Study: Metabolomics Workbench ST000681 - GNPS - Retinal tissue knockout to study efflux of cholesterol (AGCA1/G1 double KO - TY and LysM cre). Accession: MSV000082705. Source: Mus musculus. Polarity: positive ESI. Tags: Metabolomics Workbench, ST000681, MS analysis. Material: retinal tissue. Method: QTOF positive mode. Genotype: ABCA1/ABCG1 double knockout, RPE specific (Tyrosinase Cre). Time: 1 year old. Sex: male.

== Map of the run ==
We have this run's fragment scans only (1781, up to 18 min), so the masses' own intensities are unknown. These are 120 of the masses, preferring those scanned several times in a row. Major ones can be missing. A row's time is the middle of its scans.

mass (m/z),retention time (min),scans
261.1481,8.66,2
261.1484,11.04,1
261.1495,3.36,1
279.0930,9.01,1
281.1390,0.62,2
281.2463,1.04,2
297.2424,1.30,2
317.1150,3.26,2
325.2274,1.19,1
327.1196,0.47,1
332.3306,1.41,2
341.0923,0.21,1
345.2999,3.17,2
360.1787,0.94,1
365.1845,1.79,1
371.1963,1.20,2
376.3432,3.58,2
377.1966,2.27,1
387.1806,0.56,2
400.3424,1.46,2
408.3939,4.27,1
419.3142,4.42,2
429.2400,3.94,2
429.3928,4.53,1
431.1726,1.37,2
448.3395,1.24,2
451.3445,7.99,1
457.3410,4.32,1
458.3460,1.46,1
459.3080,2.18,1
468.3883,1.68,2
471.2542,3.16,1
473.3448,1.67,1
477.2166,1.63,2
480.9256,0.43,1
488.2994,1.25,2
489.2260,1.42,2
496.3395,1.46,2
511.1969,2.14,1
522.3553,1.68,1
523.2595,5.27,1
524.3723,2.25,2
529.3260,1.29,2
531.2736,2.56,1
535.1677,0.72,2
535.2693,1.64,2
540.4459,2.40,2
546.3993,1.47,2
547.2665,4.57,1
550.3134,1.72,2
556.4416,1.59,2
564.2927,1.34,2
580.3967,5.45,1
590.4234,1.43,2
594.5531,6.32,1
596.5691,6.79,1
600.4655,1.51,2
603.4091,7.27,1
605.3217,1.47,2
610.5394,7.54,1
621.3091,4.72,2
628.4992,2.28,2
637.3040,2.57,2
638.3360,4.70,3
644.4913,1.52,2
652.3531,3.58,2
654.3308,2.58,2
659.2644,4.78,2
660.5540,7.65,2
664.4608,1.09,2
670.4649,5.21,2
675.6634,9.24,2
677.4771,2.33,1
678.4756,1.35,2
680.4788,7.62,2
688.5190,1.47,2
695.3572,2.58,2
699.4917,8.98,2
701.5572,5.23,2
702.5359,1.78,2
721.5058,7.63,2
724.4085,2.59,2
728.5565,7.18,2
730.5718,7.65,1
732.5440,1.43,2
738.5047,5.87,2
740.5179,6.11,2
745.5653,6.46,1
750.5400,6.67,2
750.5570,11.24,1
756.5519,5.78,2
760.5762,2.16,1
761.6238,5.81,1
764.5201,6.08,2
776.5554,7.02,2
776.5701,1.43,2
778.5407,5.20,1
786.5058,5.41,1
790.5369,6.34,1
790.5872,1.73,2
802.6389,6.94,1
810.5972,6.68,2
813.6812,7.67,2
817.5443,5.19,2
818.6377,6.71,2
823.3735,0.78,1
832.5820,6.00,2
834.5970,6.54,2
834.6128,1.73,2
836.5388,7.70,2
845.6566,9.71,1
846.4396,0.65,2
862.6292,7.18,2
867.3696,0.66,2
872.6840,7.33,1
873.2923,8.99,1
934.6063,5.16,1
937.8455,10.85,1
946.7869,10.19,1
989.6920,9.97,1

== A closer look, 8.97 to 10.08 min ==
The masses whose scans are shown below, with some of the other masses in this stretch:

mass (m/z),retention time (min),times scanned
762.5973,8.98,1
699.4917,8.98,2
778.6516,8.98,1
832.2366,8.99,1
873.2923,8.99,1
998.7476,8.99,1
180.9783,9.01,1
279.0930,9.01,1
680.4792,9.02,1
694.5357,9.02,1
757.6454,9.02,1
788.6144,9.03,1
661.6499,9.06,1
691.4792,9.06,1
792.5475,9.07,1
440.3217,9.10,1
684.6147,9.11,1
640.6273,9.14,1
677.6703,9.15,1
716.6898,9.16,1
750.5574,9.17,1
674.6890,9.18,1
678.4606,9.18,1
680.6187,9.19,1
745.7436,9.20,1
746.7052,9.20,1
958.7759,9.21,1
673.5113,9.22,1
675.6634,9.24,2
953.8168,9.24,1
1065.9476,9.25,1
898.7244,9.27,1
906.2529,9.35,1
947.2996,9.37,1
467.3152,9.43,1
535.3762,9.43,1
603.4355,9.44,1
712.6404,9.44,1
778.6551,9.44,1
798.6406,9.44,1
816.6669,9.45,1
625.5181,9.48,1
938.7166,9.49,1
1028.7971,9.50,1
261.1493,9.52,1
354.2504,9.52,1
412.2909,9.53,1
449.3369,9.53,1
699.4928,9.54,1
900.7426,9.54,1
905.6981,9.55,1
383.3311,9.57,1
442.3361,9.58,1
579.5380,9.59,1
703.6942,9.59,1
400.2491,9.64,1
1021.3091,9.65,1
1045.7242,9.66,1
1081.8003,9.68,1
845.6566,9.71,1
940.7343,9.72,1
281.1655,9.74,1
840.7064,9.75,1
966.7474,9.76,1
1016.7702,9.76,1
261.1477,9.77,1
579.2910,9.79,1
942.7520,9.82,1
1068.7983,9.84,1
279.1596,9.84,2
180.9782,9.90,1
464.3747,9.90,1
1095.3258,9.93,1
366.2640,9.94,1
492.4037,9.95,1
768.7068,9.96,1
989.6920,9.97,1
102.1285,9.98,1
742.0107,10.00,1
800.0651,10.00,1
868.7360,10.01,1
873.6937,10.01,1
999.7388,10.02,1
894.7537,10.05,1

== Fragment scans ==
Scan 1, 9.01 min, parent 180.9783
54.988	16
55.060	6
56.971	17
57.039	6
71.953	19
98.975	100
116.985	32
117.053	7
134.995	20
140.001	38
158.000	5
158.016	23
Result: Reads as inorganic or metal-containing ion. Confidence 0.80.

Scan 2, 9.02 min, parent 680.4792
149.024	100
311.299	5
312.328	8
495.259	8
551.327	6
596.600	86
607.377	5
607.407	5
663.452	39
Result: Tentative composition C42H67NO4P+. This spectrum alone may not be enough to confirm it.

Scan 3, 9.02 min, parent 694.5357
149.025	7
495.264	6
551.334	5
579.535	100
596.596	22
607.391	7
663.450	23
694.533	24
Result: Tentative composition C37H77NO8P+. A better scan would help confirm this.

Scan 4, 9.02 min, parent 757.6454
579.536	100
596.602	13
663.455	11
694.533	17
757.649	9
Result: Candidate ion formulas, none certain: C47H85N2O5+ 0.08. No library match.

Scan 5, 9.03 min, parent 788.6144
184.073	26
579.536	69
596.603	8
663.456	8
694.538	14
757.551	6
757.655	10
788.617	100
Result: Likely the lipid PC 36:1 (C44H86NO8P, [M+H]+). Confidence 0.76.
Assigned peaks: 184.073 = C5H15NO4P+; 579.536 = C37H71O4+; 694.538 = C37H77NO8P+ (loss of C7H10); 788.617 = precursor

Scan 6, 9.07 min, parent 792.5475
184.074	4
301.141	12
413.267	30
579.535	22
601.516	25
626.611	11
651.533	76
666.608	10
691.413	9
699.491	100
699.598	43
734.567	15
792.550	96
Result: Fragments are those of a phosphatidylethanolamine. Mass fits PE 40:6, C45H78NO8P, as [M+H]+.
Assigned peaks: 301.141 = C11H26O7P+; 579.535 = C37H71O4+; 699.598 = C45H79O5+ (loss of NO3P); 792.550 = precursor

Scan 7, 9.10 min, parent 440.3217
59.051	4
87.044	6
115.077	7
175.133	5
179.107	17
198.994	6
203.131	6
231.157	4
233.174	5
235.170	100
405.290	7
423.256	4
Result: Fragments with one fitting formula: 115.077 C6H11O2+, 87.044 C4H7O2+. Formula: undetermined. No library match.

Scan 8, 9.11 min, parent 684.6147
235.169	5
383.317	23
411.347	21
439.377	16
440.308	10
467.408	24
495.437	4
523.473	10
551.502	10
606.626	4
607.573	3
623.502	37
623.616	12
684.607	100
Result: triacylglycerol; TG 38:0; C41H78O6; [M+NH4]+.
Assigned peaks: 235.169 = C15H23O2+; 383.317 = C23H43O4+; 411.347 = C25H47O4+; 439.377 = C27H51O4+; 467.408 = C29H55O4+; 523.473 = C33H63O4+; 551.502 = C35H67O4+; 684.607 = precursor

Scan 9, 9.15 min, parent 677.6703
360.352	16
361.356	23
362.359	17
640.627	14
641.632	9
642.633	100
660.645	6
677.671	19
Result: Reads as inorganic or metal-containing ion. Confidence 0.80.

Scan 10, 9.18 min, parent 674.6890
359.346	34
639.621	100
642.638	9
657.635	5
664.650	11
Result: Reads as inorganic or metal-containing ion. Confidence 0.80.

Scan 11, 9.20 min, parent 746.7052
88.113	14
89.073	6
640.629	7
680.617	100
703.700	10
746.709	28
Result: Precursor loses HNCO to 703.700. Fragments with one fitting formula: 88.113 C5H14N+. Formula: undetermined. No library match.

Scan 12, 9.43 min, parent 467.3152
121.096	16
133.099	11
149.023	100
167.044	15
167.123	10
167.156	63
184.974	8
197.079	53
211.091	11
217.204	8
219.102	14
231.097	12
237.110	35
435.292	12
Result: Precursor loses CH4O to 435.292. Fragments with one fitting formula: 167.156 C10H19N2+. Formula: undetermined. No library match.

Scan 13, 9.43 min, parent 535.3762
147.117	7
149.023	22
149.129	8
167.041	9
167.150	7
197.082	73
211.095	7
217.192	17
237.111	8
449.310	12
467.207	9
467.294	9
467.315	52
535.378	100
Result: Precursor loses C5H8 to 467.315. Fragments with one fitting formula: 147.117 C11H15+. Candidate ion formulas, none certain: C27H55N2O6S+ 0.21. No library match.

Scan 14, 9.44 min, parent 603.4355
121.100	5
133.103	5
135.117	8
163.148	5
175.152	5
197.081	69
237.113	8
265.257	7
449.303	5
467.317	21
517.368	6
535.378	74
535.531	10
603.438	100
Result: Precursor loses C5H8 to 535.378. Fragments with one fitting formula: 135.117 C10H15+, 133.103 C10H13+. Formula: undetermined. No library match.

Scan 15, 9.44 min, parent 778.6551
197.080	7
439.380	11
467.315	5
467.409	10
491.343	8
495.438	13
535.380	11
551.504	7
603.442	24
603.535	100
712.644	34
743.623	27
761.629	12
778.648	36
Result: Tentative composition C47H88NO7+. Confidence 0.57.
Assigned peaks: 439.380 = C27H51O4+; 467.409 = C29H55O4+; 495.438 = C31H59O4+; 551.504 = C35H67O4+; 603.535 = C39H71O4+; 712.644 = C43H86NO6+ (loss of C4H2O); 743.623 = C47H83O6+ (loss of H2O + NH3); 761.629 = C47H85O7+ (loss of NH3); 778.648 = precursor

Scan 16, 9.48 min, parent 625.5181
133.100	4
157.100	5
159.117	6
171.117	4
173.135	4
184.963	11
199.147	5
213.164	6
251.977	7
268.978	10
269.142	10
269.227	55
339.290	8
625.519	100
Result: Tentative composition C41H69O4+. Confidence 0.80.
Assigned peaks: 159.117 = C12H15+; 171.117 = C13H15+; 199.147 = C15H19+; 213.164 = C16H21+; 269.227 = C20H29+; 339.290 = C21H39O3+; 625.519 = precursor

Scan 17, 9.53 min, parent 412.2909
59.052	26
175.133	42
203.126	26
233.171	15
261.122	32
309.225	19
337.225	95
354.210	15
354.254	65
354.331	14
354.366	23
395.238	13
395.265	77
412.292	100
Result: Precursor loses NH3 to 395.265. Formula: undetermined. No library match.

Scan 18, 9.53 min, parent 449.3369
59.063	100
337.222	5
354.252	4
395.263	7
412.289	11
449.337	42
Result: Tentative composition C31H45O2+. Possibly formed in the source. Some main peaks are unassigned, so the spectrum may be mixed.

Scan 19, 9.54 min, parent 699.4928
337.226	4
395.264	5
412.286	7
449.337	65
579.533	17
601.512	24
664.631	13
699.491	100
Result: Tentatively the lipid PA 34:0 (C37H73O8P, [M+Na]+). A better scan would help confirm this. Confidence 0.61.
Assigned peaks: 449.337 = C24H50O5P+; 579.533 = C35H72NaO4+; 699.491 = precursor

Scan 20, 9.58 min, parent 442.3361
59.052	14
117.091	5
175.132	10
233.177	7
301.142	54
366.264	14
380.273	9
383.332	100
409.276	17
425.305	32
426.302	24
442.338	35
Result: Tentative composition C21H48NO8+. A better scan would help confirm this. Some main peaks are unassigned, so the spectrum may be mixed.

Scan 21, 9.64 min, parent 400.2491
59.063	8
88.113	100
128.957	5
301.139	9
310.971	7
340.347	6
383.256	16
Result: Fragments with one fitting formula: 88.113 C5H14N+. Candidate ion formulas, none certain: C24H34NO4+ 0.11. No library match.

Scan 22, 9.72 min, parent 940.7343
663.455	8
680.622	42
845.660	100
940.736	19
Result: Tentative composition C61H98NO6+. Confidence 0.71.
Assigned peaks: 680.622 = C42H82NO5+; 940.736 = precursor

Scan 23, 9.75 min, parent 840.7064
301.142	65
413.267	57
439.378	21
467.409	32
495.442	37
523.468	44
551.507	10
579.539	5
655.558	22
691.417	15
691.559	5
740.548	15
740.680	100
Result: Tentative composition C53H94NO6+. Confidence 0.78.
Assigned peaks: 301.142 = C18H21O4+; 413.267 = C26H37O4+; 439.378 = C27H51O4+; 467.409 = C29H55O4+; 495.442 = C31H59O4+; 551.507 = C35H67O4+; 740.680 = C45H90NO6+

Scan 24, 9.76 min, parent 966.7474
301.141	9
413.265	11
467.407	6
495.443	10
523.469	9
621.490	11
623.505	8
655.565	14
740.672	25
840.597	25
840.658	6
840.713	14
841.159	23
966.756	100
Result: Tentative composition C63H100NO6+. Confidence 0.58.
Assigned peaks: 467.407 = C29H55O4+; 495.443 = C31H59O4+; 621.490 = C41H65O4+; 623.505 = C41H67O4+; 655.565 = C43H75O4+; 840.658 = C55H86NO5+; 840.713 = C53H94NO6+; 966.756 = precursor

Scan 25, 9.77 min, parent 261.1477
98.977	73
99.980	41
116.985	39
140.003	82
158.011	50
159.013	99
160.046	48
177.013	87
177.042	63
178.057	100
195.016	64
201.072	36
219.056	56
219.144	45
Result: Tentative composition C16H21O3+. This ion alone may not settle the call. Some main peaks are unassigned, so the spectrum may be mixed.

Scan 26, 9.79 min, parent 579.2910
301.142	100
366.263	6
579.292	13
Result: Composition C32H44NaO8+; not identified further. A better scan would help confirm this. Confidence 0.95.

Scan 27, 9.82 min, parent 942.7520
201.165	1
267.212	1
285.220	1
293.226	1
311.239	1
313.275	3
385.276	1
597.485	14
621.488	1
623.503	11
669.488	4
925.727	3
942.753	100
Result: triacylglycerol; TG 58:11; C61H96O6; [M+NH4]+.
Assigned peaks: 201.165 = C15H21+; 267.212 = C20H27+; 285.220 = C20H29O+; 293.226 = C22H29+; 311.239 = C22H31O+; 313.275 = C19H37O3+; 385.276 = C25H37O3+; 597.485 = C39H65O4+; 621.488 = C41H65O4+; 623.503 = C41H67O4+; 669.488 = C45H65O4+; 925.727 = C61H97O6+ (loss of NH3); 942.753 = precursor

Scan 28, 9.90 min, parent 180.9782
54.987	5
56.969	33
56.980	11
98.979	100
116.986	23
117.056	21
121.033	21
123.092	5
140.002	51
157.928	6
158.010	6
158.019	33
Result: Reads as inorganic or metal-containing ion. Confidence 0.80.

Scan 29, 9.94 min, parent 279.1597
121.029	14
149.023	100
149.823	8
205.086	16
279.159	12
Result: [M+H]+ of C16H22O4; probably Dibutyl phthalate, CCCCOC(=O)c1ccccc1C(=O)OCCCC or a near isomer. Confidence 0.75.
Assigned peaks: 121.029 = C7H5O2+; 149.023 = C8H5O3+; 205.086 = C12H13O3+ (loss of C4H10O); 279.159 = precursor

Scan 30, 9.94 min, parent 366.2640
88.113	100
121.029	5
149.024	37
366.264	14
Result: Tentative composition C21H36NO4+. Confidence 0.63.
Assigned peaks: 88.113 = C5H14N+; 121.029 = C7H5O2+; 149.024 = C8H5O3+; 366.264 = precursor

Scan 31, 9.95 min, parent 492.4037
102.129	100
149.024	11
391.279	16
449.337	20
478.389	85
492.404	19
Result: Tentative composition C30H54NO4+. Confidence 0.50.
Assigned peaks: 102.129 = C6H16N+; 149.024 = C8H5O3+; 478.389 = C29H52NO4+ (loss of CH2); 492.404 = precursor

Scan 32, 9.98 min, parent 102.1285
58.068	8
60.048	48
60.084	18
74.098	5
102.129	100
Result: Tentative composition C6H16N+.

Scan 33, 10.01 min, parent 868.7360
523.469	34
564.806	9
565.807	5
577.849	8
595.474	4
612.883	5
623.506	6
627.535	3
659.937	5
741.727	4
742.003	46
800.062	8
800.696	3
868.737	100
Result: Lipid: TG 52:6 (C55H94O6, [M+NH4]+). Sum composition; the individual chains are not resolved.
Assigned peaks: 523.469 = C33H63O4+; 595.474 = C39H63O4+; 623.506 = C41H67O4+; 627.535 = C41H71O4+; 741.727 = C54H93+; 800.696 = C54H90NO3+; 868.737 = precursor

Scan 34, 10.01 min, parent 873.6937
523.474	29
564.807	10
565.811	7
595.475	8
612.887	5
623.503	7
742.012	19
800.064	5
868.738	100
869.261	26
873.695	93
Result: Elutes with scan 33, and the two masses fit one molecule, C55H94O6, as [M+NH4]+ there and [M+Na]+ here. The ion is then C55H94NaO6+.

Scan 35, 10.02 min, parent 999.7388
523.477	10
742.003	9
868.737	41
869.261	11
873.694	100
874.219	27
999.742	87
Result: Tentative composition C65H100NaO6+.

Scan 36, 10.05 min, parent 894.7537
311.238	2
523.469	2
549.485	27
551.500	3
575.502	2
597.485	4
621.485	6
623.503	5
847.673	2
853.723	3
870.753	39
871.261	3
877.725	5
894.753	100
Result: Composition C57H100NO6+; not identified further. A better scan would help confirm this. Confidence 0.97.
Assigned peaks: 311.238 = C22H31O+; 523.469 = C33H63O4+; 549.485 = C35H65O4+; 575.502 = C37H67O4+; 597.485 = C39H65O4+; 621.485 = C41H65O4+; 623.503 = C41H67O4+; 877.725 = C57H97O6+ (loss of NH3); 894.753 = precursor

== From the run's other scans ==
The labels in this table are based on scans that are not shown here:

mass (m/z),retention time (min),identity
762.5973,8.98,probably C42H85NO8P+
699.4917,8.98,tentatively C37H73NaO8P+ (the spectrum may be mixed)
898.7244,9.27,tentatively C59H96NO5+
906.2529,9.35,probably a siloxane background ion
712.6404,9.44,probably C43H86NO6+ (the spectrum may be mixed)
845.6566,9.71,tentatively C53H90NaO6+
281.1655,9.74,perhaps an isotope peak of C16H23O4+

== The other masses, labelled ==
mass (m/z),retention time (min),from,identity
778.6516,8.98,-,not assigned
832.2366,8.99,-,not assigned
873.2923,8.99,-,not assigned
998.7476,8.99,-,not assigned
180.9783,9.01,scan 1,probably an inorganic or metal-containing ion
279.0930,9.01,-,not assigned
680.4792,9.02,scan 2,tentatively C42H67NO4P+
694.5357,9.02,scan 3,tentatively C37H77NO8P+
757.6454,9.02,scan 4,not assigned
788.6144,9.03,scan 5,"likely PC 36:1, C44H86NO8P [M+H]+"
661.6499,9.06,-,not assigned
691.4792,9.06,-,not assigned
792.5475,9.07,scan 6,"PE 40:6, C45H78NO8P [M+H]+"
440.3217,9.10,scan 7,not assigned
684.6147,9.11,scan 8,"TG 38:0, C41H78O6 [M+NH4]+"
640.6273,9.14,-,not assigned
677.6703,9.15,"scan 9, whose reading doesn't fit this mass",not assigned
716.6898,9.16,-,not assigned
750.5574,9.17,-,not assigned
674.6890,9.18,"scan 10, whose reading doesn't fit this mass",not assigned
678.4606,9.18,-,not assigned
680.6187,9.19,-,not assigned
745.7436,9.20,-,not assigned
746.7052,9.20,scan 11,not assigned
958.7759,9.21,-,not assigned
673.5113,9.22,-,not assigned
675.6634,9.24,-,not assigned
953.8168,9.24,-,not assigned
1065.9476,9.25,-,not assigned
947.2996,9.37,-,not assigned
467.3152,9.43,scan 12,not assigned
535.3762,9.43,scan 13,not assigned
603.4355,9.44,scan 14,not assigned
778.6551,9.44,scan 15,tentatively C47H88NO7+
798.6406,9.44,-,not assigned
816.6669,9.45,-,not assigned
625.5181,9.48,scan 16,tentatively C41H69O4+
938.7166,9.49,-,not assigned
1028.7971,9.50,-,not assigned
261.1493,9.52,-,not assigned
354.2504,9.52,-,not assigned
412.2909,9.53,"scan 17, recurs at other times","not assigned (perhaps background, or a peak's tail)"
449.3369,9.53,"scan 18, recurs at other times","tentatively C31H45O2+ (the spectrum may be mixed) (perhaps background, or a peak's tail)"
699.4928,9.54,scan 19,"tentatively PA 34:0, C37H73O8P [M+Na]+"
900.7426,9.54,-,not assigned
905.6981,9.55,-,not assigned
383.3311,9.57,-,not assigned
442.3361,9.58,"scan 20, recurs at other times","tentatively C21H48NO8+ (the spectrum may be mixed) (perhaps background, or a peak's tail)"
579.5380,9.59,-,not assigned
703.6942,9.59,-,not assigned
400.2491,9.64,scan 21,not assigned
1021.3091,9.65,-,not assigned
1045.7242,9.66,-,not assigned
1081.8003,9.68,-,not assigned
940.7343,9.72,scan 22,tentatively C61H98NO6+
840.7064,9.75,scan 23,tentatively C53H94NO6+
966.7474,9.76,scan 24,tentatively C63H100NO6+
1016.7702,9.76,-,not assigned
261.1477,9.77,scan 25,tentatively C16H21O3+ (the spectrum may be mixed)
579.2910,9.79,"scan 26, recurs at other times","probably C32H44NaO8+ (perhaps background, or a peak's tail)"
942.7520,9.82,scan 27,"TG 58:11, C61H96O6 [M+NH4]+"
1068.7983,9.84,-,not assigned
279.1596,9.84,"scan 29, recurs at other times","likely Dibutyl phthalate or an isomer, C16H22O4 [M+H]+, usually a lab contaminant (perhaps background, or a peak's tail)"
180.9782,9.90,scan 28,probably an inorganic or metal-containing ion
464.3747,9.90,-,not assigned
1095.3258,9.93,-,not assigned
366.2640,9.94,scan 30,tentatively C21H36NO4+
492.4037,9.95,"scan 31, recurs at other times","tentatively C30H54NO4+ (perhaps background, or a peak's tail)"
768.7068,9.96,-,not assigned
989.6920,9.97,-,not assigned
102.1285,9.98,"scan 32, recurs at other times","tentatively C6H16N+ (perhaps background, or a peak's tail)"
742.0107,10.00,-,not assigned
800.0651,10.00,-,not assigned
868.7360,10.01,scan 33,"TG 52:6, C55H94O6 [M+NH4]+"
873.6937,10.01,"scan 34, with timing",probably [M+Na]+ of the molecule that gives 868.7360 (TG 52:6)
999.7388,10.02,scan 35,tentatively C65H100NaO6+
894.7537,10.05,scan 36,probably C57H100NO6+

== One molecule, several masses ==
- At 10.01 min, 2 masses probably come from one molecule, TG 52:6 (C55H94O6): 868.7360 [M+NH4]+ and 873.6937 [M+Na]+.